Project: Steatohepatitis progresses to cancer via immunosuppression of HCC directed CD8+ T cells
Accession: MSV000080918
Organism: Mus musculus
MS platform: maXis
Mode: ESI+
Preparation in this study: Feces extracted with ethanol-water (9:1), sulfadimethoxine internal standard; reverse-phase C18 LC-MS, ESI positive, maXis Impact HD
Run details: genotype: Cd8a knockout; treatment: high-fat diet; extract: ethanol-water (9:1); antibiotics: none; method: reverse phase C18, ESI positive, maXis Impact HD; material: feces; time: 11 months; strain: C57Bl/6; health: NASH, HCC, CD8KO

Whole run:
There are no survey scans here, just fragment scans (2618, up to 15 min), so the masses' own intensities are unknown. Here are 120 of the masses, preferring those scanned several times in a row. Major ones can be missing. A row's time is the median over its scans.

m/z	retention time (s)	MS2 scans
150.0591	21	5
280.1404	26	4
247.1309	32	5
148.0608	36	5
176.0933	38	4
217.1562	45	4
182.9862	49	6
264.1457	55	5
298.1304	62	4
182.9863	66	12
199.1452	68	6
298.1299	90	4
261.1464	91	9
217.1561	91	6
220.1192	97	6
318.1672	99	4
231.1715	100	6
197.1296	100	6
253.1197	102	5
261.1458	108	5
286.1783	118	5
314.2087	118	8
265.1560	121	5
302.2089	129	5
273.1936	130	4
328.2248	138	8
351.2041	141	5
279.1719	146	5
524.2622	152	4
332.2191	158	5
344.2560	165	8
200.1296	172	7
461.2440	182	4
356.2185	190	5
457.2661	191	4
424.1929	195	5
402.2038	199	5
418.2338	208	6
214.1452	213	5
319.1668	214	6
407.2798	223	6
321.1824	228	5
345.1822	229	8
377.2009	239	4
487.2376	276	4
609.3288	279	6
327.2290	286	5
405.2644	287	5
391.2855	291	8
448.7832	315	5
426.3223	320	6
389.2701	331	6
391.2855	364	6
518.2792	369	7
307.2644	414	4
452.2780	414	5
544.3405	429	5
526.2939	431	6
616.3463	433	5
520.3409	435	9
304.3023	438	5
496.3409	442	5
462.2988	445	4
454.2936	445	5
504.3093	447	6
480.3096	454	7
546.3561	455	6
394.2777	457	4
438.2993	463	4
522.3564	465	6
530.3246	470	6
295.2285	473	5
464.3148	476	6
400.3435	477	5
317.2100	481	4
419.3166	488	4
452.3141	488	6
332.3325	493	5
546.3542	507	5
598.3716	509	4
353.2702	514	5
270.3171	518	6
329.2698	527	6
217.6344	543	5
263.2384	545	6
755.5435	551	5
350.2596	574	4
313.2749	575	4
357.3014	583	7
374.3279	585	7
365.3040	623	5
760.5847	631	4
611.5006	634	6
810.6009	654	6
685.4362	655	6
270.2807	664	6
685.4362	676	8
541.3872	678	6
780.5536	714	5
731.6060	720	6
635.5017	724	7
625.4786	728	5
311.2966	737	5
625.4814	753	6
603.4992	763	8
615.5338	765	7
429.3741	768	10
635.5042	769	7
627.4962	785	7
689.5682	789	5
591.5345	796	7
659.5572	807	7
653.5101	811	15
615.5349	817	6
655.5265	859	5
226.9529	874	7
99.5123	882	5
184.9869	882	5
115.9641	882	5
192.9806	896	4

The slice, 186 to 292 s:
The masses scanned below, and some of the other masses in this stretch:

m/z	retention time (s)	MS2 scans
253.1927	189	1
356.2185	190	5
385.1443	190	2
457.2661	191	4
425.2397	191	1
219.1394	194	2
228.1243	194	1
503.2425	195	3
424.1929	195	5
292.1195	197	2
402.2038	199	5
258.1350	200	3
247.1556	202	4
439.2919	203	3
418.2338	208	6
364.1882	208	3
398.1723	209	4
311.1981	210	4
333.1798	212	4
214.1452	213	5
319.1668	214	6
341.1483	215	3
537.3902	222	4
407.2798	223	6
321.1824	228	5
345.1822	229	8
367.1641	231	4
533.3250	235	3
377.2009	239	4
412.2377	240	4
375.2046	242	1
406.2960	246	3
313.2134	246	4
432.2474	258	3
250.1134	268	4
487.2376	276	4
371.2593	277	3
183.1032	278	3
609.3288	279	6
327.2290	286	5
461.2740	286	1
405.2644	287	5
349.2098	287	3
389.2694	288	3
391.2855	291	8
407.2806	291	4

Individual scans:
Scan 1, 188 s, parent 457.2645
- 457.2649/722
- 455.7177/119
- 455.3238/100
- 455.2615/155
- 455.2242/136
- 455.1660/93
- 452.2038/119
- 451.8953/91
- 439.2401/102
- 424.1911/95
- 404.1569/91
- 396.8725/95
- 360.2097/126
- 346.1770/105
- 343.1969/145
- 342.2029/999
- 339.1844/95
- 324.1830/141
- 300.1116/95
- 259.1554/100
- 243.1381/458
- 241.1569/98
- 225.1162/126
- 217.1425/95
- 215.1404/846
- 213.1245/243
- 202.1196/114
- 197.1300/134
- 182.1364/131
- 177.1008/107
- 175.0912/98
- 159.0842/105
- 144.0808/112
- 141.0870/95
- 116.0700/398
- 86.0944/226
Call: Best ion formula, uncertain: C21H37N4O7+. This scan alone may not settle the call. Confidence 0.80.

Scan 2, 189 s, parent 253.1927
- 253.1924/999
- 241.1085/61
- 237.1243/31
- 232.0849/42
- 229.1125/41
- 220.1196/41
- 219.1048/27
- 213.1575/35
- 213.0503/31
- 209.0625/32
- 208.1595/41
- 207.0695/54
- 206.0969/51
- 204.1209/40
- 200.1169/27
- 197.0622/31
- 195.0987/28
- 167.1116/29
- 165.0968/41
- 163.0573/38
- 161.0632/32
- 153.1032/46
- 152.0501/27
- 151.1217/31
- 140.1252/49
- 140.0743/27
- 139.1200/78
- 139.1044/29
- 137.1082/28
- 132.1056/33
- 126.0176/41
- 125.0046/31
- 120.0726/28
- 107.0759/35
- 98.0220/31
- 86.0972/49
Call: Small ions: 137.1082 C8H13N2+, 86.0972 C5H12N+. Possible markers: 86.0972 (leucine or isoleucine immonium). Formula: undetermined. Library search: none.

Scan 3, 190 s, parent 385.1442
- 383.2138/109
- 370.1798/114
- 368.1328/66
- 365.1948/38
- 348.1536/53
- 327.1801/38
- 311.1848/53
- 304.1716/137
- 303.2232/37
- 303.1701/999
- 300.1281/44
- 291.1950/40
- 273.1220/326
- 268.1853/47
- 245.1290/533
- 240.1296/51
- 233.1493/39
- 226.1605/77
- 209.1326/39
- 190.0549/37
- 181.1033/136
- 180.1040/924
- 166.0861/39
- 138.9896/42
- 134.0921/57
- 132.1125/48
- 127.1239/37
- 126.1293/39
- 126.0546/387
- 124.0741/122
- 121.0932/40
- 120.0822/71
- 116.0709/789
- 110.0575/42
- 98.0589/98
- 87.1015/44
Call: Small ions: 120.0822 C8H10N+, 116.0709 C5H10NO2+. Formula: undetermined. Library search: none.

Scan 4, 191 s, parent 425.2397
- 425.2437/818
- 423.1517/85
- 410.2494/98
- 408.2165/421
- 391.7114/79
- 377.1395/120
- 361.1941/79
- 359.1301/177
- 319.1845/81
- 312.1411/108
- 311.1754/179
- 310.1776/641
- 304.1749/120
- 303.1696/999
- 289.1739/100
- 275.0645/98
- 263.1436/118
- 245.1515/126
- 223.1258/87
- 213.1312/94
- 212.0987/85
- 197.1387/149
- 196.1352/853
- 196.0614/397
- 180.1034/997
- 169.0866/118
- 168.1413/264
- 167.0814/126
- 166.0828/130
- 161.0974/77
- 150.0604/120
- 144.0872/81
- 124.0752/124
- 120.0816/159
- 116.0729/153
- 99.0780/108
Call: Mass differences fit NH3 to 408.2165. Best ion formula, uncertain: C20H33N4O6+. Confidence 0.59.

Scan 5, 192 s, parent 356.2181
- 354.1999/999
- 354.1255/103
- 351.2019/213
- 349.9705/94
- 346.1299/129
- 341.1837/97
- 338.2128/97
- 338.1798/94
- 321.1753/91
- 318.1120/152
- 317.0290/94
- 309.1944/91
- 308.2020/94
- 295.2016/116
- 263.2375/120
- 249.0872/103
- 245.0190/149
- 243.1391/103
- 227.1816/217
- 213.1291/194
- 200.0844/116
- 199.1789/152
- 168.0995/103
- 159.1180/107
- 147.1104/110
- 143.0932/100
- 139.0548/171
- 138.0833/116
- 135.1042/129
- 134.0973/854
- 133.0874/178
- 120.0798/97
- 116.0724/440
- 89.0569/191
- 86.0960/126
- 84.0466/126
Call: Best ion formula, uncertain: C17H30N3O5+. This scan alone may not settle the call.

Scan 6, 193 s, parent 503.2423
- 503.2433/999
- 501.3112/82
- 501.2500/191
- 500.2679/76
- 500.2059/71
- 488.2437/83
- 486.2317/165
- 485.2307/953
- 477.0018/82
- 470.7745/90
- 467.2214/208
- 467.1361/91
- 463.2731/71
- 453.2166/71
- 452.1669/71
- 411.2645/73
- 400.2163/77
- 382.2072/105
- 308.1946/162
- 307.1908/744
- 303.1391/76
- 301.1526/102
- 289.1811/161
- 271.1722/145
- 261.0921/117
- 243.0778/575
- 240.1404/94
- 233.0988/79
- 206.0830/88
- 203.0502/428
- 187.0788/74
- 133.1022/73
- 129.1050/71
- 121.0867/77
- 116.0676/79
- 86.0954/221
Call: Mass differences fit H2O to 485.2307, 2 H2O to 467.2214. Small ions: 133.1022 C10H13+, 121.0867 C5H13O3+, 86.0954 C5H12N+. Possible markers: 86.0954 (leucine or isoleucine immonium). Candidate ion formulas, none certain: C23H39N2O8S+ 0.21. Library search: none.

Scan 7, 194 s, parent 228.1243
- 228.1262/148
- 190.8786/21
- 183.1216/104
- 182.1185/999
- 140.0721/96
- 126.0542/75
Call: Mass differences fit CH2O2 to 182.1185. Ion formula C11H18NO4+; adduct and structure open. This scan alone may not settle the call. Confidence 0.97.

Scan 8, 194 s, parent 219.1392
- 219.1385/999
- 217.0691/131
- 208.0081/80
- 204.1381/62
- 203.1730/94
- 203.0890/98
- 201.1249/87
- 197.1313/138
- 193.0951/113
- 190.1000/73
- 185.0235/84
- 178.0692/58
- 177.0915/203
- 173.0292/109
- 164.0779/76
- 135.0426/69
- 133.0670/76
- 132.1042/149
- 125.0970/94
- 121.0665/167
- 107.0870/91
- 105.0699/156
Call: Mass differences fit C3H6 to 177.0915. Best ion formula, uncertain: C14H19O2+.

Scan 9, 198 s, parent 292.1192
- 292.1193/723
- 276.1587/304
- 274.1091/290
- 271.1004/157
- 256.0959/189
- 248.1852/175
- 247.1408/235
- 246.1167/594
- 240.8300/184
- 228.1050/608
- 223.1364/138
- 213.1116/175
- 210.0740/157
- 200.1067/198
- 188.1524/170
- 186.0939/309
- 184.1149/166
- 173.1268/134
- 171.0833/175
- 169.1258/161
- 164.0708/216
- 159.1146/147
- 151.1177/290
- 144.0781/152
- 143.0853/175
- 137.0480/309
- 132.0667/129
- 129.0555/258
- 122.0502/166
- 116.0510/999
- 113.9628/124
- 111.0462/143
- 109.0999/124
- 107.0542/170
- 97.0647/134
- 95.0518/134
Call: Mass differences fit H2O to 274.1091, CH2O2 + H2O to 228.1050. Ion C15H18NO5+, likely [M+H]+ of C15H17NO5; structure open.

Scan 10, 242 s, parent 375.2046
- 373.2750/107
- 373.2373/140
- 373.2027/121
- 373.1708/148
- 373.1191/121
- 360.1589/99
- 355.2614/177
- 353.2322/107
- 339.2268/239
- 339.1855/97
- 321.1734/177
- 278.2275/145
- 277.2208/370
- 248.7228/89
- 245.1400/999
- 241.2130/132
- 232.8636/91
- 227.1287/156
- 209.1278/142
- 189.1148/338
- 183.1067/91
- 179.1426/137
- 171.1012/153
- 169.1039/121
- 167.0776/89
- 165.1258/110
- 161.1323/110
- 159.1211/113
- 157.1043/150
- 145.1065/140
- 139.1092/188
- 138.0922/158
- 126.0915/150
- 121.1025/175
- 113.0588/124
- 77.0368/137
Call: Mass differences fit 3 H2O to 321.1734. Best ion formula, uncertain: C18H31O8+. This scan alone may not settle the call. Some main peaks are unassigned, so the spectrum may be mixed.

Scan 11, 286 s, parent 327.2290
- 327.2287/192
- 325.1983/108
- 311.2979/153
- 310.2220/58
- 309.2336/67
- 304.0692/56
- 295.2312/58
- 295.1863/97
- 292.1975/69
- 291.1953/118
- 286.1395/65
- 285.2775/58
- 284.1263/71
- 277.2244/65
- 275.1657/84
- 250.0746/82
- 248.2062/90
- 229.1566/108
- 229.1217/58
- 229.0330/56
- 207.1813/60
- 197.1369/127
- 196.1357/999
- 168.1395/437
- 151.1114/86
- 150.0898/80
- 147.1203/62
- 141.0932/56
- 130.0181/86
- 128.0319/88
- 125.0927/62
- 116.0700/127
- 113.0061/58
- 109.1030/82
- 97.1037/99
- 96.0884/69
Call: Ion C17H31N2O4+, likely [M+H]+ of C17H30N2O4; structure open. This scan alone may not settle the call. Confidence 0.75.

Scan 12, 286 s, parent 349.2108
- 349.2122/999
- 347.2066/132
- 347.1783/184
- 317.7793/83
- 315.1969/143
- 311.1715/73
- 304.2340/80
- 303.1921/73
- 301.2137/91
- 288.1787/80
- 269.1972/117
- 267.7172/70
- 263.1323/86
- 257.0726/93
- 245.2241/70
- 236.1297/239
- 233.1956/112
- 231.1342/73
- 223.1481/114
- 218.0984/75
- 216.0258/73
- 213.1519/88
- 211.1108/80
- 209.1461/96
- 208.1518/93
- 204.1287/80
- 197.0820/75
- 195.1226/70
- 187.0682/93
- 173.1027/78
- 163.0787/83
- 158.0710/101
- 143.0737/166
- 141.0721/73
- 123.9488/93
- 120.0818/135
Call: Elutes with scan 11, and the two masses fit one molecule, C17H30N2O4, as [M+H]+ there and [M+Na]+ here. The ion is then C17H30N2NaO4+.

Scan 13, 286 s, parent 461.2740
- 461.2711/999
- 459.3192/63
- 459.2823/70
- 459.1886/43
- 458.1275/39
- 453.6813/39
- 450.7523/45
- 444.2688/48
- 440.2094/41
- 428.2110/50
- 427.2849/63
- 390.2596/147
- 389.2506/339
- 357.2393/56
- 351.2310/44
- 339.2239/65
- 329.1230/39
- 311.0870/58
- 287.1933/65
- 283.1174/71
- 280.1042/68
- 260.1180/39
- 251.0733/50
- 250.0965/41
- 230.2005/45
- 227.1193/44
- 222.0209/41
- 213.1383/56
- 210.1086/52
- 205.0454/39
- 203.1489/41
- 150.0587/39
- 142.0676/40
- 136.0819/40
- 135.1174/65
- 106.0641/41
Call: Best ion formula, uncertain: C21H42NaO9+. This ion alone may not settle the call.

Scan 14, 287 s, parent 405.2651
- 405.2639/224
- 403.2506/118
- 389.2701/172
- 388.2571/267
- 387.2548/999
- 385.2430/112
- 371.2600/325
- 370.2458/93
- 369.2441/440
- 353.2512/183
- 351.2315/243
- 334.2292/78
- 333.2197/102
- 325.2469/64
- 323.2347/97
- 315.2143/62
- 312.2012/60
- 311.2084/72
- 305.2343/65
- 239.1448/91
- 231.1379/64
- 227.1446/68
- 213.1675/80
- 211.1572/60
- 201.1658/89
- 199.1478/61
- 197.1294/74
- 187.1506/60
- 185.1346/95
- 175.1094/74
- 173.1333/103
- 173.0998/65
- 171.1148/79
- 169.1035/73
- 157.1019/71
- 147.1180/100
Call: Mass differences fit H2O to 387.2548, 2 H2O to 369.2441. Ion C24H37O5+, likely [M+H]+ of C24H36O5; structure open. Confidence 0.72. Likely class: Steroids and steroid derivatives.
Ranked candidates for C24H36O5 [M+H]+: 3alpha-Hydroxy-1,7-dioxo-5beta-cholan-24-oic Acid, CC(CCC(=O)O)C1CCC2C3C(=O)CC4CC(O)CC(=O)C4(C)C3CCC12C 5% | CC(CCC(=O)O)C1CCC2C3C(=O)C(O)C4CC(=O)CCC4(C)C3CCC12C 5% | not listed 90%

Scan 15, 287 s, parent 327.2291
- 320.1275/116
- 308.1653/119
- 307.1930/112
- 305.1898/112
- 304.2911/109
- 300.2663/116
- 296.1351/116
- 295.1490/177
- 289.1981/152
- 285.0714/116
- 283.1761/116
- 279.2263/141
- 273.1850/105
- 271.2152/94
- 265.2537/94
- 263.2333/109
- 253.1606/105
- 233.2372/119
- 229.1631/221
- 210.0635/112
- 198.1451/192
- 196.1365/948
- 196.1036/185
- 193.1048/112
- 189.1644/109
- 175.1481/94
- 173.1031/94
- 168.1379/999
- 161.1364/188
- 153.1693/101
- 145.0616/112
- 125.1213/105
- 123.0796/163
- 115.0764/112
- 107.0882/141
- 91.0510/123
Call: Best ion formula, uncertain: C17H31N2O4+. This scan alone may not settle the call. Some main peaks are unassigned, so the spectrum may be mixed.

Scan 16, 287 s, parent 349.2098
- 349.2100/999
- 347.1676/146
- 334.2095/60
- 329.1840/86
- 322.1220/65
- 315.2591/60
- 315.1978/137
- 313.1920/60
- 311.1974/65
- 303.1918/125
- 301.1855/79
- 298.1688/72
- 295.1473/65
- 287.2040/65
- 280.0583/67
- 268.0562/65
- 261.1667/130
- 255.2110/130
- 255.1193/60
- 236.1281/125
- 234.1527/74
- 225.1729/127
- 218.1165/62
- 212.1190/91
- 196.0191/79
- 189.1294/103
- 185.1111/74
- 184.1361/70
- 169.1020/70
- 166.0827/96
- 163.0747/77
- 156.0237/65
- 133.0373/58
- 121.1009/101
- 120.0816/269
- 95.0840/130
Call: Comes out with scan 11, and together they fit one molecule, C17H30N2O4, as [M+H]+ there and [M+Na]+ here. So this ion is probably C17H30N2NaO4+.

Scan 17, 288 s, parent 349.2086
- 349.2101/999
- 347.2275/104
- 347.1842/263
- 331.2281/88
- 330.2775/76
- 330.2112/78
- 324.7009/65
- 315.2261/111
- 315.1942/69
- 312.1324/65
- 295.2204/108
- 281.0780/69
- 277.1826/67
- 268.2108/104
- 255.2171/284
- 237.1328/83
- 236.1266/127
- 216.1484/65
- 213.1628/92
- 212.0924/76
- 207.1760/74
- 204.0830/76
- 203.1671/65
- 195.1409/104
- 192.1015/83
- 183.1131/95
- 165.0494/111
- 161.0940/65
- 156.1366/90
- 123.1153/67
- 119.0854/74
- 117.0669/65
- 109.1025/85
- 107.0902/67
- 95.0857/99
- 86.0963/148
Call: Elutes with scan 11, and together they fit one molecule, C17H30N2O4, as [M+H]+ there and [M+Na]+ here. So this ion is probably C17H30N2NaO4+.

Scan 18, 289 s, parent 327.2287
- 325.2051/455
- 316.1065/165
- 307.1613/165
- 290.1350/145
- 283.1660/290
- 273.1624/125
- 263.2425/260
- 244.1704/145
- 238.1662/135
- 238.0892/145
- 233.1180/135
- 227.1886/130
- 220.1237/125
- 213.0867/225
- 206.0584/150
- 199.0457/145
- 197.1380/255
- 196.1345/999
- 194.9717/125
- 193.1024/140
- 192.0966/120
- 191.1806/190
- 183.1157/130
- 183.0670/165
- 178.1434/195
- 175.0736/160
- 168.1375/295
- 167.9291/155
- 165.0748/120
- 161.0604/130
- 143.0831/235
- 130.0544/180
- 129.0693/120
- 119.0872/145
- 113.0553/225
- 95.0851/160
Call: Best ion formula, uncertain: C17H31N2O4+. This scan alone may not settle the call.

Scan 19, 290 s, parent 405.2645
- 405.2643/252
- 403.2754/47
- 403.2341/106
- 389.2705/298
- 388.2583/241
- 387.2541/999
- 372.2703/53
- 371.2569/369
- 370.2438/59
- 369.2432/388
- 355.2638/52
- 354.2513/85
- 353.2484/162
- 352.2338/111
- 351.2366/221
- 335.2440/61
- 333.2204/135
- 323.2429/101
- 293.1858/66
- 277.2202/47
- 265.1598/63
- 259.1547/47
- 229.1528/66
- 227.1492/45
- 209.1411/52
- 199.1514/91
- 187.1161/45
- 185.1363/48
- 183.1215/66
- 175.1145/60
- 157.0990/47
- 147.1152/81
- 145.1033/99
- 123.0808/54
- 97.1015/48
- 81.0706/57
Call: Mass differences fit H2O to 387.2541, 2 H2O to 369.2432. Ion formula C24H37O5+; adduct and structure open. This scan alone may not settle the call.

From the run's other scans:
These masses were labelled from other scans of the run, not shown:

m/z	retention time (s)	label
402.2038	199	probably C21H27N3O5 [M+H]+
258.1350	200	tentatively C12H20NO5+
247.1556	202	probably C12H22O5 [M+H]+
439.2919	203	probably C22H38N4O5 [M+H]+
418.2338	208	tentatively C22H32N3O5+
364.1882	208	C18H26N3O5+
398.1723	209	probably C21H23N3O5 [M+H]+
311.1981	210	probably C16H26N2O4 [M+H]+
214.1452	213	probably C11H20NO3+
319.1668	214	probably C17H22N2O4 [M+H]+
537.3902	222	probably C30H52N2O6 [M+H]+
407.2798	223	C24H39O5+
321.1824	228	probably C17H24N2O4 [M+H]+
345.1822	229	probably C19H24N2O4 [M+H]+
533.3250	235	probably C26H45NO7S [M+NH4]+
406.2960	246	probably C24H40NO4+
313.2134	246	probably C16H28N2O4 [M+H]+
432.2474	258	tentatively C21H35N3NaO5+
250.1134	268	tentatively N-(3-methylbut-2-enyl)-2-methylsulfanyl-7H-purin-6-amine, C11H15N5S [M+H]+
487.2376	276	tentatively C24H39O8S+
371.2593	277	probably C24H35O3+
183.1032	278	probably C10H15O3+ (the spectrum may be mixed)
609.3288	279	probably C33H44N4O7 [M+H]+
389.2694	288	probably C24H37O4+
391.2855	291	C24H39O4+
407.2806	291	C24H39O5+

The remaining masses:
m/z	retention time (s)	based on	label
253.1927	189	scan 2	unlabelled
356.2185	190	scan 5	tentatively C17H30N3O5+
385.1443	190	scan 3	unlabelled
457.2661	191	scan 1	tentatively C21H37N4O7+
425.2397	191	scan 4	tentatively C20H33N4O6+
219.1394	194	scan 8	tentatively C14H19O2+
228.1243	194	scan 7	probably C11H18NO4+
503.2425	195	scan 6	unlabelled
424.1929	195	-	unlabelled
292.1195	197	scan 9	probably C15H17NO5 [M+H]+
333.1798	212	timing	probably [M+Na]+ of the molecule that gives 311.1981 (C16H26N2O4)
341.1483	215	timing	probably [M+Na]+ of the molecule that gives 319.1668 (C17H22N2O4)
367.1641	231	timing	probably [M+Na]+ of the molecule that gives 345.1822 (C19H24N2O4)
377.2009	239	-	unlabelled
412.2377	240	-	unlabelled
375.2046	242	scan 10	tentatively C18H31O8+ (the spectrum may be mixed)
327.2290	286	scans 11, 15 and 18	probably C17H30N2O4 [M+H]+
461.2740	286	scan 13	tentatively C21H42NaO9+
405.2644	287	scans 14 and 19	probably C24H36O5 [M+H]+
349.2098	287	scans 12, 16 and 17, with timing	probably [M+Na]+ of the molecule that gives 327.2290 (C17H30N2O4)

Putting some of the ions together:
- At 210 s, 2 masses probably come from one molecule, C16H26N2O4: 311.1981 [M+H]+ and 333.1798 [M+Na]+.
- At 214 s, 2 masses probably come from one molecule, C17H22N2O4: 319.1668 [M+H]+ and 341.1483 [M+Na]+.
- At 229 s, 2 masses probably come from one molecule, C19H24N2O4: 345.1822 [M+H]+ and 367.1641 [M+Na]+.
- At 286 s, 2 masses probably come from one molecule, C17H30N2O4: 327.2290 [M+H]+ and 349.2098 [M+Na]+.